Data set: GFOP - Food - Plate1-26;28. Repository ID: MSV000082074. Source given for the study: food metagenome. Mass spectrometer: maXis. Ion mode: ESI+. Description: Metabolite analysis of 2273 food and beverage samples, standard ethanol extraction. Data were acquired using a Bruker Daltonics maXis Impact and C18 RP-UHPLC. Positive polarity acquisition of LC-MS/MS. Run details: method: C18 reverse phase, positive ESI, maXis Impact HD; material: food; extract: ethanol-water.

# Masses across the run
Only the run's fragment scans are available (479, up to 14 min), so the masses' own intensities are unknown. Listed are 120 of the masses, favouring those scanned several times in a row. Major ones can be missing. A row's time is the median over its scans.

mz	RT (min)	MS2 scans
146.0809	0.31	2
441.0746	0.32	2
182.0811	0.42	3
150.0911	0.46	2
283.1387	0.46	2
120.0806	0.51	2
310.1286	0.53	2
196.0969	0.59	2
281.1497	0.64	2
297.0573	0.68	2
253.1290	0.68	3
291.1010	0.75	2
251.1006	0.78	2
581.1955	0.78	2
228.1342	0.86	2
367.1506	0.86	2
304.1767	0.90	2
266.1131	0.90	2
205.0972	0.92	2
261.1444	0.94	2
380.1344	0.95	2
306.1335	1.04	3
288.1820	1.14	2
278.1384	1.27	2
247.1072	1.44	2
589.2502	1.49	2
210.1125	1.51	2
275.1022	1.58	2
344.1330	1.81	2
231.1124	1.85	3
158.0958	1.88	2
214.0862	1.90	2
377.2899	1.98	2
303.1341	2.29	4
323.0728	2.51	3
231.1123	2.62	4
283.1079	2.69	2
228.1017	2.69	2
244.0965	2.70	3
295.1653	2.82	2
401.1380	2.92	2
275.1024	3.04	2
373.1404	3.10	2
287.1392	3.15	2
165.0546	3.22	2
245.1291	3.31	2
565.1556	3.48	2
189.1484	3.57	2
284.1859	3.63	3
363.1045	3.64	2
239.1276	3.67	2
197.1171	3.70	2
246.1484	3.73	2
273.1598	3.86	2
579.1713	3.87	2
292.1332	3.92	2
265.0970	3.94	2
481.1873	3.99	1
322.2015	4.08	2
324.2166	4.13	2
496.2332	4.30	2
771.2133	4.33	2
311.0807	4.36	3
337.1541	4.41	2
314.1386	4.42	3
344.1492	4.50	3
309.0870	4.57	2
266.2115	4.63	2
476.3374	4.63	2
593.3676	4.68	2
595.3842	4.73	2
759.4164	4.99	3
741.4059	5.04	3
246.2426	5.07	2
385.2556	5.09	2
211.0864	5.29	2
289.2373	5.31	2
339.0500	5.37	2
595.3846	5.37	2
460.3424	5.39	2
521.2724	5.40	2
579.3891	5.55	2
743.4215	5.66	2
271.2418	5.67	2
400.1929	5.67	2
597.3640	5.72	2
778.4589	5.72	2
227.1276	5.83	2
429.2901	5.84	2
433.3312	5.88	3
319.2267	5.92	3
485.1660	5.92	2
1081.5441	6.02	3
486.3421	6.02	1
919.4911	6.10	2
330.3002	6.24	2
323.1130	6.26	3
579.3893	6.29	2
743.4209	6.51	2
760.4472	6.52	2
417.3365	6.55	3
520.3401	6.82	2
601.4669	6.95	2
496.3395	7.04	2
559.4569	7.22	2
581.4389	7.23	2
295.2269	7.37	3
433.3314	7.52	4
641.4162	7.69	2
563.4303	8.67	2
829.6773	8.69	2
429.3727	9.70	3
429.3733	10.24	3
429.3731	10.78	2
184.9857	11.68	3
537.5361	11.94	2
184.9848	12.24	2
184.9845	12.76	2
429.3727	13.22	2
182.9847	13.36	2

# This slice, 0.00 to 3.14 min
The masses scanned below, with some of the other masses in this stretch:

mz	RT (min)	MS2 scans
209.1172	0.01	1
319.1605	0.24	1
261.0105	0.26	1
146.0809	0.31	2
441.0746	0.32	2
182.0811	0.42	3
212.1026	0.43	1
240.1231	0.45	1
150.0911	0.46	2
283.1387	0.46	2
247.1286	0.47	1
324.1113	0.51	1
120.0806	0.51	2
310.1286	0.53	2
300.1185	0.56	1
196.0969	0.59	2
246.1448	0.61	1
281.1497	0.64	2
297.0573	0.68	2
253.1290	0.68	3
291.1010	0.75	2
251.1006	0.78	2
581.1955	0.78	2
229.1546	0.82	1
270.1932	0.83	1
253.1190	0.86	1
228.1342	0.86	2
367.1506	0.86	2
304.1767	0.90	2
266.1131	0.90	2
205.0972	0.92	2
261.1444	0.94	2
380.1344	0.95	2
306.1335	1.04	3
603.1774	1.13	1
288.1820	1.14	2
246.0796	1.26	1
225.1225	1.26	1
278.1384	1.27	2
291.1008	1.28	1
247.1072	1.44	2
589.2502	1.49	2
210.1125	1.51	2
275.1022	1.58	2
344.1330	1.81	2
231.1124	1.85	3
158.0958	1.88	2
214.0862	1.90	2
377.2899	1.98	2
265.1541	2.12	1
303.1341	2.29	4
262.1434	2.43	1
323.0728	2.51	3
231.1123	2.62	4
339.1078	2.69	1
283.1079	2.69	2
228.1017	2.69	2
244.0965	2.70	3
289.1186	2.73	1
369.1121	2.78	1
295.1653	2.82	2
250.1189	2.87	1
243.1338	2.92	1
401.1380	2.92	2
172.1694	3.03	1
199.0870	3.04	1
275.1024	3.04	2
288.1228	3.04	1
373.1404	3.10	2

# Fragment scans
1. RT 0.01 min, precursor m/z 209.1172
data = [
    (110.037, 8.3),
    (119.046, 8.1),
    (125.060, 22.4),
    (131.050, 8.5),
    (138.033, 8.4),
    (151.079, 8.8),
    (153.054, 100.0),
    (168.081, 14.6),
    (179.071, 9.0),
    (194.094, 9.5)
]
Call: Tentative composition C12H17O3+. This spectrum alone may not be enough to confirm it. Estimated probability 0.71.
Possible structures for C12H16O3 [M+H]+ (probability):
- Elemicin, C=CCc1cc(OC)c(OC)c(OC)c1 35%
- gamma-Asarone, C=CCc1cc(OC)c(OC)cc1OC 13%
- not listed 52%

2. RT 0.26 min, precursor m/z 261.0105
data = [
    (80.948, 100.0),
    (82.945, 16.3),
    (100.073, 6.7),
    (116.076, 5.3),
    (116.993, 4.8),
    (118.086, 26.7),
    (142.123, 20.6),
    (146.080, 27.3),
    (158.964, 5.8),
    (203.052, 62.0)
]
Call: Losses from the precursor: C6H12O6 to 80.948.

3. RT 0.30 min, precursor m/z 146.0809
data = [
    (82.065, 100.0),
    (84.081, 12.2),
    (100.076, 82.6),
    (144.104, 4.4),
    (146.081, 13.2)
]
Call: Peaks explained: 100.076 C5H10NO+, 82.065 C5H8N+. Composition C6H12NO3+; not identified further. Estimated probability 1.00.

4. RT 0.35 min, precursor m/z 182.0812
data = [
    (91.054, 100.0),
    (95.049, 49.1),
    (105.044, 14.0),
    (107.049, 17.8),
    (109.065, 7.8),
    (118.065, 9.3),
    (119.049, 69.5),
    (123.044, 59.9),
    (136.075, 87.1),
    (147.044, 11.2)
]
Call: Neutral losses: CH2O2 (formic acid (or H2O + CO)) to 136.075. Diagnostic: 136.075 tyrosine immonium, 91.054 benzyl/tropylium. Putatively Tyrosine (C9H11NO3, [M+H]+): O=C(O)C(N)Cc1ccc(O)cc1

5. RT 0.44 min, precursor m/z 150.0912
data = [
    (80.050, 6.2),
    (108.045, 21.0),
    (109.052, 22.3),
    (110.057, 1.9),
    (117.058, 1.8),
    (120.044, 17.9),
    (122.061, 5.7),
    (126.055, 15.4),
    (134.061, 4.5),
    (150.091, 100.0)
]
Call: Fragments: 120.044 C7H6NO+, 108.045 C6H6NO+, 80.050 C5H6N+. Composition C9H12NO+; not identified further. Estimated probability 1.00.

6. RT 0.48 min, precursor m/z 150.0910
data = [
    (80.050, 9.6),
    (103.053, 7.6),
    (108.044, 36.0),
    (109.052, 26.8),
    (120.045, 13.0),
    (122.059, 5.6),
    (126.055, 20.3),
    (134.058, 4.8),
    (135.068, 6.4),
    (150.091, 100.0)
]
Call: Composition C9H12NO+; not identified further. Estimated probability 1.00.

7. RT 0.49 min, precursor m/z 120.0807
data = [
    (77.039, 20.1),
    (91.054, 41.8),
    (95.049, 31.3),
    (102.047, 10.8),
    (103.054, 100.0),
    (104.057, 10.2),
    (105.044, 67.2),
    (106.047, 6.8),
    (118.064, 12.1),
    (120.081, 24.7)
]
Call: Assigned ions: 103.054 C8H7+, 91.054 C7H7+. Composition C8H10N+; not identified further. Possibly formed in the source. Estimated probability 1.00.

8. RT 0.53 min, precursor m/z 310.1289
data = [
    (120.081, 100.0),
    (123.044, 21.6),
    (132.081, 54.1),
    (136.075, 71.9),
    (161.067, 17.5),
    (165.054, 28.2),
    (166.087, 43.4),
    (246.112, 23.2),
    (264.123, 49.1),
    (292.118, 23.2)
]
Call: Peaks explained: 136.075 C8H10NO+, 120.081 C8H10N+. Composition C15H20NO6+; not identified further. Estimated probability 0.99. Class: Carboxylic acids and derivatives.

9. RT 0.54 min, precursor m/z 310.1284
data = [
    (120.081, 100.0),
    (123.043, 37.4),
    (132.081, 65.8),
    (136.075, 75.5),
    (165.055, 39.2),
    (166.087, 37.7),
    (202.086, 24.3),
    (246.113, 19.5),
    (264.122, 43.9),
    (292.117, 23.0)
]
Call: Assigned ions: 136.075 C8H10NO+, 120.081 C8H10N+. Composition C15H20NO6+; not identified further. Estimated probability 0.99.
Possible structures for C15H21NO7 [M+H-H2O]+ (probability):
- O=CC(NC(Cc1ccccc1)C(=O)O)C(O)C(O)C(O)CO 27%
- not listed 73%

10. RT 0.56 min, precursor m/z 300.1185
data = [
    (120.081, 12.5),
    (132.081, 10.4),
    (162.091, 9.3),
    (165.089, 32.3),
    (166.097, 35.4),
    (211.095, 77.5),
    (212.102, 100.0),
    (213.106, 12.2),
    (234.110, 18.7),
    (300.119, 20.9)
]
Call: Tentative formulas, best first: C12H18N3O6+, score 0.77. The first would be C12H17N3O6 as [M+H]+. If C12H18N3O6+: assigned ions: 212.102 C9H14N3O3+, 166.097 C8H12N3O+.

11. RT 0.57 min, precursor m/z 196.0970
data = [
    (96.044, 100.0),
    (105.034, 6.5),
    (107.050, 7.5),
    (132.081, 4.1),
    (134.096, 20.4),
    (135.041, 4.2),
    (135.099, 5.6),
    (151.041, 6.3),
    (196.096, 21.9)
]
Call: Fragment formulas: 134.096 C9H12N+, 105.034 C7H5O+, 96.044 C5H6NO+. Composition C10H14NO3+; not identified further. Estimated probability 0.99.
Possible structures for C10H13NO3 [M+H]+ (probability):
- 1-[5-(hydroxymethyl)oxolan-2-yl]pyridin-4-one, O=c1ccn(C2CCC(CO)O2)cc1 9%
- 1-[5-(hydroxymethyl)oxolan-2-yl]pyridin-2-one, O=c1ccccn1C1CCC(CO)O1 4%
- not listed 87%

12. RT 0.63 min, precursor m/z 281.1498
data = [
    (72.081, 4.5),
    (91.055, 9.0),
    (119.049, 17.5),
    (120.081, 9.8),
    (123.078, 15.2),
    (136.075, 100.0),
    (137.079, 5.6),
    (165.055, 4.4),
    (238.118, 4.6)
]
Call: Ion C14H21N2O4+, likely [M+H]+ of C14H20N2O4; structure open. Estimated probability 0.95.
Possible structures for C14H20N2O4 [M+H]+ (probability):
- CCCC(N)C(=O)NC(Cc1ccc(O)cc1)C(=O)O 11%
- Tyrosyl-Valine, CC(C)C(NC(=O)C(N)Cc1ccc(O)cc1)C(=O)O 5%
- CCC(CN)C(=O)NC(Cc1ccc(O)cc1)C(=O)O 3%
- not listed 81%

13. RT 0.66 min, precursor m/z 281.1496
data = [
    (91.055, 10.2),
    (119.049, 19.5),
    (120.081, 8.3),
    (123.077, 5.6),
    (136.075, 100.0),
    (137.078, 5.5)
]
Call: Assigned ions: 136.075 C8H10NO+, 119.049 C8H7O+. [M+H]+ of C14H20N2O4: Tyrosyl-Valine, CC(C)C(NC(=O)C(N)Cc1ccc(O)cc1)C(=O)O, or an isomer much like it. Estimated probability 0.95.

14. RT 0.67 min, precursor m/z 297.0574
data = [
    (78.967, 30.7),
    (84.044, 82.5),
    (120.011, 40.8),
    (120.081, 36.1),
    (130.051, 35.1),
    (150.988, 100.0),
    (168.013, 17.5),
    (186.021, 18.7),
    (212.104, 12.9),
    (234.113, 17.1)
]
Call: Assigned ions: 150.988 C4H7O2S2+, 84.044 C4H6NO+. Ion C9H17N2O5S2+, likely [M+H]+ of C9H16N2O5S2; structure open. Estimated probability 0.95.
Possible structures for C9H16N2O5S2 [M+H]+ (probability):
- CSSCC(NC(=O)CCC(N)C(=O)O)C(=O)O (in silico) 22%
- not listed 78%

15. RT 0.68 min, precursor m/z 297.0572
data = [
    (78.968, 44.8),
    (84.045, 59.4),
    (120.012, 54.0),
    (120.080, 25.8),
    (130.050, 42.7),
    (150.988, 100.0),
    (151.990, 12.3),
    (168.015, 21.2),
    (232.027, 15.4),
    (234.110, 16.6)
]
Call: Peaks explained: 150.988 C4H7O2S2+, 120.012 C3H6NO2S+, 84.045 C4H6NO+, 78.968 CH3S2+. Ion C9H17N2O5S2+, likely [M+H]+ of C9H16N2O5S2; structure open. Estimated probability 0.96.
Possible structures for C9H16N2O5S2 [M+H]+ (probability):
- CSSCC(NC(=O)CCC(N)C(=O)O)C(=O)O (in silico) 22%
- not listed 78%

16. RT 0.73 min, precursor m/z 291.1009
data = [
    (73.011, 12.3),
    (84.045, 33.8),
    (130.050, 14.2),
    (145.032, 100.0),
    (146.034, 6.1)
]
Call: Fragments: 145.032 C6H9O2S+, 130.050 C5H8NO3+, 84.045 C4H6NO+. [M+H]+ of Glutamyl-S-allylcysteine (C11H18N2O5S); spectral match. C=CCSCC(NC(=O)CCC(N)C(=O)O)C(=O)O

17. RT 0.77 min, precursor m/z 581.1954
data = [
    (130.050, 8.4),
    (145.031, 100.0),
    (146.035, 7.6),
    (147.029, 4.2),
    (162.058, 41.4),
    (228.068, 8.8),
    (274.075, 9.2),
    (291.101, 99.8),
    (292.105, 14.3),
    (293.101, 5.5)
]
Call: Elutes with scan 16, and together they fit one molecule, C11H18N2O5S, as [M+H]+ there and [2M+H]+ here. That would make the ion C22H37N4O10S2+.

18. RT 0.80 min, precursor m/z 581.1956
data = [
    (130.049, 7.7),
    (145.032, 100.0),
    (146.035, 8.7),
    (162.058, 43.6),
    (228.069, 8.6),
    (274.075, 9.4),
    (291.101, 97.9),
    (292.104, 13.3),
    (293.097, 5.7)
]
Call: Appears at about the same time as scan 16, and together they fit one molecule, C11H18N2O5S, as [M+H]+ there and [2M+H]+ here. So this ion is probably C22H37N4O10S2+.

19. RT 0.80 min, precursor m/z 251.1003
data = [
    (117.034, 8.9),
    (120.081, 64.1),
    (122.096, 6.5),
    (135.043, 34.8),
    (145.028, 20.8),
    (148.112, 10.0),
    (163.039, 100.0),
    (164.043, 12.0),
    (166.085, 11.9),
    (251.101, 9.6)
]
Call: Composition C10H16N2NaO4+; not identified further. This ion alone may not settle the call. Estimated probability 0.90.

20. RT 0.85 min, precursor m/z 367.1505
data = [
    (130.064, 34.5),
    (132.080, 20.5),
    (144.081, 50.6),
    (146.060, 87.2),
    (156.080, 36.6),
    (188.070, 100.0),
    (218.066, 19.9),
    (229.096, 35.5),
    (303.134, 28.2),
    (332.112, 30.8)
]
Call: Assigned ions: 332.112 C17H18NO6+, 188.070 C11H10NO2+, 156.080 C11H10N+, 146.060 C9H8NO+, 144.081 C10H10N+, 130.064 C9H8N+. C17H22N2O7, [M+H]+: 1-beta-D-Glucopyranosyl-L-tryptophan or an isomer (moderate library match). NC(Cc1cn(C2OC(CO)C(O)C(O)C2O)c2ccccc12)C(=O)O

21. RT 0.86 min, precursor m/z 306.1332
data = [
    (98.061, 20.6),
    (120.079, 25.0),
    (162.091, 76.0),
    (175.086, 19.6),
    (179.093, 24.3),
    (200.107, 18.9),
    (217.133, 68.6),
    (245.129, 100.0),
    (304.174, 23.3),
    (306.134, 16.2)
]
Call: Composition C16H20NO5+; not identified further. A better scan would help confirm this.

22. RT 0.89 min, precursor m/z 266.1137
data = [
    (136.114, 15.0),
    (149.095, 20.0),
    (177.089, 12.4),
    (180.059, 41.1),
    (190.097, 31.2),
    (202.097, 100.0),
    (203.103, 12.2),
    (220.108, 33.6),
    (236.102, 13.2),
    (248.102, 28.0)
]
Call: Losses from the precursor: H2O to 248.102, CH2O to 236.102, CH2O2 to 220.108, CH2O2 + H2O to 202.097.

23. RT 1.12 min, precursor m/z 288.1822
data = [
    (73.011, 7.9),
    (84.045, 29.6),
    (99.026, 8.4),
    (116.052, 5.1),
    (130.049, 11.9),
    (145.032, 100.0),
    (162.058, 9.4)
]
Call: Fragments with one fitting formula: 84.045 C4H6NO+. Commonly read as 84.045 (glutamate or glutamine fragment), though other structures fit.

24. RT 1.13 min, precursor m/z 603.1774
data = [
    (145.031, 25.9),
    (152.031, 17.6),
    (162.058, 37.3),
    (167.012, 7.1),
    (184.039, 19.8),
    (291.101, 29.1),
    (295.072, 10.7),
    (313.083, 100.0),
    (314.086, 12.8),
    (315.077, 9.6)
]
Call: Fragment formulas: 162.058 C6H12NO2S+, 145.031 C6H9O2S+. Composition C22H36N4NaO10S2+; not identified further. Estimated probability 0.97.

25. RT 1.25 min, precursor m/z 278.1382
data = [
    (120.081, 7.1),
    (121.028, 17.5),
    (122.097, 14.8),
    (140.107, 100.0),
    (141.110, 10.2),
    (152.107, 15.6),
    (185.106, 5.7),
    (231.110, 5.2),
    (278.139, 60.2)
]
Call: Fragment formulas: 140.107 C8H14NO+, 121.028 C7H5O2+. Ion C15H20NO4+, likely [M+H]+ of C15H19NO4; structure open. Estimated probability 0.97.

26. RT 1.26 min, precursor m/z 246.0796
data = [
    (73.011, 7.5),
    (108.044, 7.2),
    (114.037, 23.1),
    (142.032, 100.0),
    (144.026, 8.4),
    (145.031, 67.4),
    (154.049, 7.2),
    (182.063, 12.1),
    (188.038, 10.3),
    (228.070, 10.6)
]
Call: Assigned ions: 188.038 C7H10NO3S+, 182.063 C9H12NOS+, 145.031 C6H9O2S+, 142.032 C6H8NOS+, 114.037 C5H8NS+, 73.011 C3H5S+. Tentative composition C10H16NO4S+. Estimated probability 0.78.

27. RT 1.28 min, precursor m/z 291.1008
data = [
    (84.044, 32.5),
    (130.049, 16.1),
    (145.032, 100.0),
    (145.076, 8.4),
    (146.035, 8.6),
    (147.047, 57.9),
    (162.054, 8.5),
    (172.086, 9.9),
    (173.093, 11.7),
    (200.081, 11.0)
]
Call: Assigned ions: 162.054 C9H8NO2+, 147.047 C6H11O2S+, 145.076 C9H9N2+, 145.032 C6H9O2S+, 130.049 C5H8NO3+, 84.044 C4H6NO+. Ion C11H19N2O5S+, likely [M+H]+ of C11H18N2O5S; structure open. Estimated probability 0.97. Class: Carboxylic acids and derivatives.
Possible structures for C11H18N2O5S [M+H]+ (probability):
- CC=CSCC(NC(=O)CCC(N)C(=O)O)C(=O)O 50%
- not listed 50%

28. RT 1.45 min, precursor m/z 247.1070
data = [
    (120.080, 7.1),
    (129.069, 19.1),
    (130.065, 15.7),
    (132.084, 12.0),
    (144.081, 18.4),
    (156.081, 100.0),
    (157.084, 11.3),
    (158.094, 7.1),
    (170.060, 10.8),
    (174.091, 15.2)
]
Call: Peaks explained: 156.081 C11H10N+, 129.069 C10H9+. Ion C13H15N2O3+, likely [M+H]+ of C13H14N2O3; structure open. Estimated probability 0.97.
Possible structures for C13H14N2O3 [M+H]+ (probability):
- O=C(O)C1Cc2c([nH]c3ccccc23)C(CO)N1 38%
- 3-(2-acetyl-1H-indol-3-yl)-2-aminopropanoic acid, CC(=O)c1[nH]c2ccccc2c1CC(N)C(=O)O 4%
- 3-(3-acetylindol-3-yl)-2-aminopropanoic acid, CC(=O)C1(CC(N)C(=O)O)C=Nc2ccccc21 3%
- not listed 55%

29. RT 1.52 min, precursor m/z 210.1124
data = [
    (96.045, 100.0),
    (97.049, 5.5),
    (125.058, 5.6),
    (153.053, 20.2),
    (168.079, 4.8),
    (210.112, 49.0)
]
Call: Ion C11H16NO3+, likely [M+H]+ of C11H15NO3; structure open. A better scan would help confirm this. Estimated probability 0.87.

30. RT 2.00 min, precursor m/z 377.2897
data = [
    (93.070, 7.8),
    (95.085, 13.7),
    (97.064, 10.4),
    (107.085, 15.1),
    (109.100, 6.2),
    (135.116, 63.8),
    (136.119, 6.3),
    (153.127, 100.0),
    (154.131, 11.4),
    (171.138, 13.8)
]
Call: Fragment formulas: 153.127 C10H17O+, 135.116 C10H15+. Composition C20H41O6+; not identified further. Estimated probability 1.00.
Possible structures for C10H20O3 [2M+H]+ (probability):
- p-Menthane-1,2,8-triol, CC(C)(O)C1CCC(C)(O)C(O)C1 17%
- Mullilam diol, CC(C)C1(O)CCC(C)(O)C(O)C1 7%
- 4-(2-hydroxypropan-2-yl)-1-methylcyclohexane-1,3-diol, CC1(O)CCC(C(C)(C)O)C(O)C1 3%
- not listed 73%

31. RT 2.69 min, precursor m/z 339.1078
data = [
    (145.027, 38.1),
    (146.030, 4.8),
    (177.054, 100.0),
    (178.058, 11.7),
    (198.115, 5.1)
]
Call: Peaks explained: 177.054 C10H9O3+, 145.027 C9H5O2+. Composition C16H19O8+; not identified further. Estimated probability 0.99.

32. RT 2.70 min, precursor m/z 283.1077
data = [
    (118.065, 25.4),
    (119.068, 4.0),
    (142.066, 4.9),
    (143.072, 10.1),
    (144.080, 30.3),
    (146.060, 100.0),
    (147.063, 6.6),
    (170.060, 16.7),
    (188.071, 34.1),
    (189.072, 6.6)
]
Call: Fragment formulas: 188.071 C11H10NO2+, 146.060 C9H8NO+, 144.080 C10H10N+, 118.065 C8H8N+. Composition C16H15N2O3+; not identified further. Estimated probability 0.94.
Possible structures for C16H15N2O3 [M]+ (probability):
- O=C(O)C(Cc1c[nH]c2ccccc12)[n+]1cccc(O)c1 (in silico) 23%
- not listed 77%

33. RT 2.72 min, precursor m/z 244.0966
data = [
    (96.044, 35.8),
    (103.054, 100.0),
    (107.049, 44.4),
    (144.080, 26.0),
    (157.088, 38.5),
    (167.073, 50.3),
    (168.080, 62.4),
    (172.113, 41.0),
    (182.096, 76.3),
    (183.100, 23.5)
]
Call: Ion C14H14NO3+, likely [M+H]+ of C14H13NO3; structure open. Estimated probability 0.75.
Possible structures (probability):
- 3-phenyl-2-pyridin-2-yloxypropanoic acid, O=C(O)C(Cc1ccccc1)Oc1ccccn1 as [M+H]+ 15%
- 2-(2-formylpyrrol-1-yl)-3-phenylpropanoic acid, O=Cc1cccn1C(Cc1ccccc1)C(=O)O as [M+H]+ 6%
- 2-(3-hydroxypyridin-1-ium-1-yl)-3-phenylpropanoate, O=C(O)C(Cc1ccccc1)[n+]1cccc(O)c1 as [M]+ 4%
- 3-(4-oxo-1-pyridinyl)-2-phenylpropanoic acid, O=C(O)C(Cn1ccc(=O)cc1)c1ccccc1 as [M+H]+ 4%
- not listed 71%

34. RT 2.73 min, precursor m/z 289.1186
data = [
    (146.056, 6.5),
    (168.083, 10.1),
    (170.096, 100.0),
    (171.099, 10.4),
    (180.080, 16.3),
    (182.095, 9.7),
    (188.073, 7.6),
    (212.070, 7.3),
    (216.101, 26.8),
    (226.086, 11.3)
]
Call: Ion C15H17N2O4+, likely [M+H]+ of C15H16N2O4; structure open. Estimated probability 0.96.
Possible structures for C15H16N2O4 [M+H]+ (probability):
- O=C(O)CCC1NC(C(=O)O)Cc2c1[nH]c1ccccc21 49%
- O=C(O)CCC1(C(=O)O)NCCc2c1[nH]c1ccccc21 9%
- not listed 42%

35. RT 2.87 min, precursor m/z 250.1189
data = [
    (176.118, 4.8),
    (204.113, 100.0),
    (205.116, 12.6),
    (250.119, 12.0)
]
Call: Fragment formulas: 204.113 C11H14N3O+, 176.118 C10H14N3+. Tentative composition C12H16N3O3+. Estimated probability 0.85.

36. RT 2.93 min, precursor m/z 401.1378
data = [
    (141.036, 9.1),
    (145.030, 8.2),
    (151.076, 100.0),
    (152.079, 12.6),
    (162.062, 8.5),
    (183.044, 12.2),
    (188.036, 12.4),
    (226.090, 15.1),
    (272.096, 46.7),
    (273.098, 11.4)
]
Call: Assigned product ions: 272.096 C12H18NO4S+, 151.076 C9H11O2+. Ion C17H25N2O7S+, likely [M+H]+ of C17H24N2O7S; structure open. Estimated probability 0.74.
Possible structures for C17H24N2O7S [M+H]+ (probability):
- NC(CCC(=O)NC(CSC(c1ccccc1)C(O)CO)C(=O)O)C(=O)O (in silico) 14%
- not listed 86%

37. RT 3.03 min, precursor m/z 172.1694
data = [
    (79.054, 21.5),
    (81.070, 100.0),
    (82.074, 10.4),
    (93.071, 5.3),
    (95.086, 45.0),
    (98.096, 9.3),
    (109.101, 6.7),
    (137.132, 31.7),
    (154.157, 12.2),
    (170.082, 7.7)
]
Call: Assigned product ions: 137.132 C10H17+, 109.101 C8H13+, 98.096 C6H12N+, 95.086 C7H11+, 81.070 C6H9+, 79.054 C6H7+. Composition C10H22NO+; not identified further. Estimated probability 0.98.

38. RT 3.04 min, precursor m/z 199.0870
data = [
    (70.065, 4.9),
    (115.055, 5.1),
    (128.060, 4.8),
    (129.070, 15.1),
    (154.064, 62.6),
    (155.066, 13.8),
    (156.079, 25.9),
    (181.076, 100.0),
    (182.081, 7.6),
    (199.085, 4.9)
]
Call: Fragment formulas: 181.076 C12H9N2+, 154.064 C11H8N+. Ion C12H11N2O+, likely [M+H]+ of C12H10N2O; structure open. Estimated probability 0.96.
Possible structures for C12H10N2O [M+H]+ (probability):
- OCc1nccc2c1[nH]c1ccccc12 16%
- 9H-pyrido[3,4-b]indol-3-ylmethanol, OCc1cc2c(cn1)[nH]c1ccccc12 6%
- not listed 78%

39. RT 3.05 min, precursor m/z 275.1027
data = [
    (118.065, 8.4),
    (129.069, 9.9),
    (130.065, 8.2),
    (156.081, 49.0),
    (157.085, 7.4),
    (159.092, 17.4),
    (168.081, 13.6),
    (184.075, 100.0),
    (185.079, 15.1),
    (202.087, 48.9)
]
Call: Formula only (level 4): C14H14N2O4, [M+H]+.

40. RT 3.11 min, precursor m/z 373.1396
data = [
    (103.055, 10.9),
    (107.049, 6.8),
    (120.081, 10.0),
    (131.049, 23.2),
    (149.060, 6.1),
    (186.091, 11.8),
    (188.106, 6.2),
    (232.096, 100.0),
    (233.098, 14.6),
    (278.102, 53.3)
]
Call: Tentative formulas, best first: C19H21N2O6+, score 0.77. The first would be C19H20N2O6 as [M+H]+. If C19H21N2O6+: assigned product ions: 278.102 C14H16NO5+, 232.096 C13H14NO3+, 186.091 C12H12NO+, 131.049 C9H7O+.

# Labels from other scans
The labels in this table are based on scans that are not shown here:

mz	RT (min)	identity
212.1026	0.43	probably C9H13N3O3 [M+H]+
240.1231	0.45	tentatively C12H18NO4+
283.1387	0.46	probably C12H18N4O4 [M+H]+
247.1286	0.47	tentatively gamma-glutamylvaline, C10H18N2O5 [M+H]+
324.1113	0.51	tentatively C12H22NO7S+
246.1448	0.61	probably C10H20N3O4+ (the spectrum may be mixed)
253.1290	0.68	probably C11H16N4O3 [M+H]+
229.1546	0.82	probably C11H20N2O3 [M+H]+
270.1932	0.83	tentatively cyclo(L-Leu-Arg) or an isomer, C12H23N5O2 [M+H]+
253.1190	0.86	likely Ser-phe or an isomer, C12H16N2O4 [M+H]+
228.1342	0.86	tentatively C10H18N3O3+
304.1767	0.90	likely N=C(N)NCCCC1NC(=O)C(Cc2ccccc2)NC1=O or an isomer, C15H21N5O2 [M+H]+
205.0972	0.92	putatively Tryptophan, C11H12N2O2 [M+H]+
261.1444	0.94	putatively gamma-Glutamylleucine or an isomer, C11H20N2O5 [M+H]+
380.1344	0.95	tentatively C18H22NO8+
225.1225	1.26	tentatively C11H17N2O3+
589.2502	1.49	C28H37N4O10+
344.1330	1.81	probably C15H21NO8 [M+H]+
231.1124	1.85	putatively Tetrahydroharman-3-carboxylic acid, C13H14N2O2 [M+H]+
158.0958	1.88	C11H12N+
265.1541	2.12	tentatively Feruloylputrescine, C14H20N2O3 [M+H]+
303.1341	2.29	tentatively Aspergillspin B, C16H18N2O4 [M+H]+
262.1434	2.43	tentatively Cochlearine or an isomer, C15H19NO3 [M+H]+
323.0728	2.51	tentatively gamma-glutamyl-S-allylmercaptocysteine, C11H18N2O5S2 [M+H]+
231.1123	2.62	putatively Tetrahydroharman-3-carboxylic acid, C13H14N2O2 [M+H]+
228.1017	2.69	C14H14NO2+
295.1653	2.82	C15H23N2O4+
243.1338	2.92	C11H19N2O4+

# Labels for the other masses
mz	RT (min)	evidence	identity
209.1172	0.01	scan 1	tentatively C12H17O3+
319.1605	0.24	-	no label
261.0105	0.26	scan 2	no label
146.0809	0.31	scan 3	C6H12NO3+
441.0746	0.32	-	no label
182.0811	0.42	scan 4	putatively Tyrosine, C9H11NO3 [M+H]+
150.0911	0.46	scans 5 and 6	C9H12NO+
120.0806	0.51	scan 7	C8H10N+
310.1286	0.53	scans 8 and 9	C15H20NO6+
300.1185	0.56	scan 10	no label
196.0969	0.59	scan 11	C10H14NO3+
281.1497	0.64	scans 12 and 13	Tyrosyl-Valine or an isomer, C14H20N2O4 [M+H]+
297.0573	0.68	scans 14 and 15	probably C9H16N2O5S2 [M+H]+
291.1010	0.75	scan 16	putatively Glutamyl-S-allylcysteine, C11H18N2O5S [M+H]+
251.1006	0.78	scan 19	probably C10H16N2NaO4+
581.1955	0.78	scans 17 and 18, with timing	probably [2M+H]+ of the molecule that gives 291.1010 (putatively Glutamyl-S-allylcysteine)
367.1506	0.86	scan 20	tentatively 1-beta-D-Glucopyranosyl-L-tryptophan or an isomer, C17H22N2O7 [M+H]+
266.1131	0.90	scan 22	no label
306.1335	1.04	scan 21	probably C16H20NO5+
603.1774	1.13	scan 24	C22H36N4NaO10S2+
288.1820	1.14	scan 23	no label
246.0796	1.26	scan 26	tentatively C10H16NO4S+
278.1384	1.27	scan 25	probably C15H19NO4 [M+H]+
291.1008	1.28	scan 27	probably C11H18N2O5S [M+H]+
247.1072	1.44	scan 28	probably C13H14N2O3 [M+H]+
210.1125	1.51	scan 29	probably C11H15NO3 [M+H]+
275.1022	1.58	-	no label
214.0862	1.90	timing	probably [M+H-NH3]+ of the molecule that gives 231.1124 (putatively Tetrahydroharman-3-carboxylic acid)
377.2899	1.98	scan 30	C20H41O6+
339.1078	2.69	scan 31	C16H19O8+
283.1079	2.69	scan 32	C16H15N2O3+
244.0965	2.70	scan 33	probably C14H13NO3 [M+H]+
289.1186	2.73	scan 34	probably C15H16N2O4 [M+H]+
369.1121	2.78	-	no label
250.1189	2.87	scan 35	tentatively C12H16N3O3+
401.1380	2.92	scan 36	probably C17H24N2O7S [M+H]+
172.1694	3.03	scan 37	C10H22NO+
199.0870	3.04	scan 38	probably C12H10N2O [M+H]+
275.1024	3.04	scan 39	probably C14H14N2O4 [M+H]+
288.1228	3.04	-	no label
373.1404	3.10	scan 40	no label

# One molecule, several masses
- At 0.75 min, 2 masses probably come from one molecule, putatively Glutamyl-S-allylcysteine (C11H18N2O5S): 291.1010 [M+H]+ and 581.1955 [2M+H]+.
- At 1.85 min, 2 masses probably come from one molecule, putatively Tetrahydroharman-3-carboxylic acid (C13H14N2O2): 231.1124 [M+H]+ and 214.0862 [M+H-NH3]+.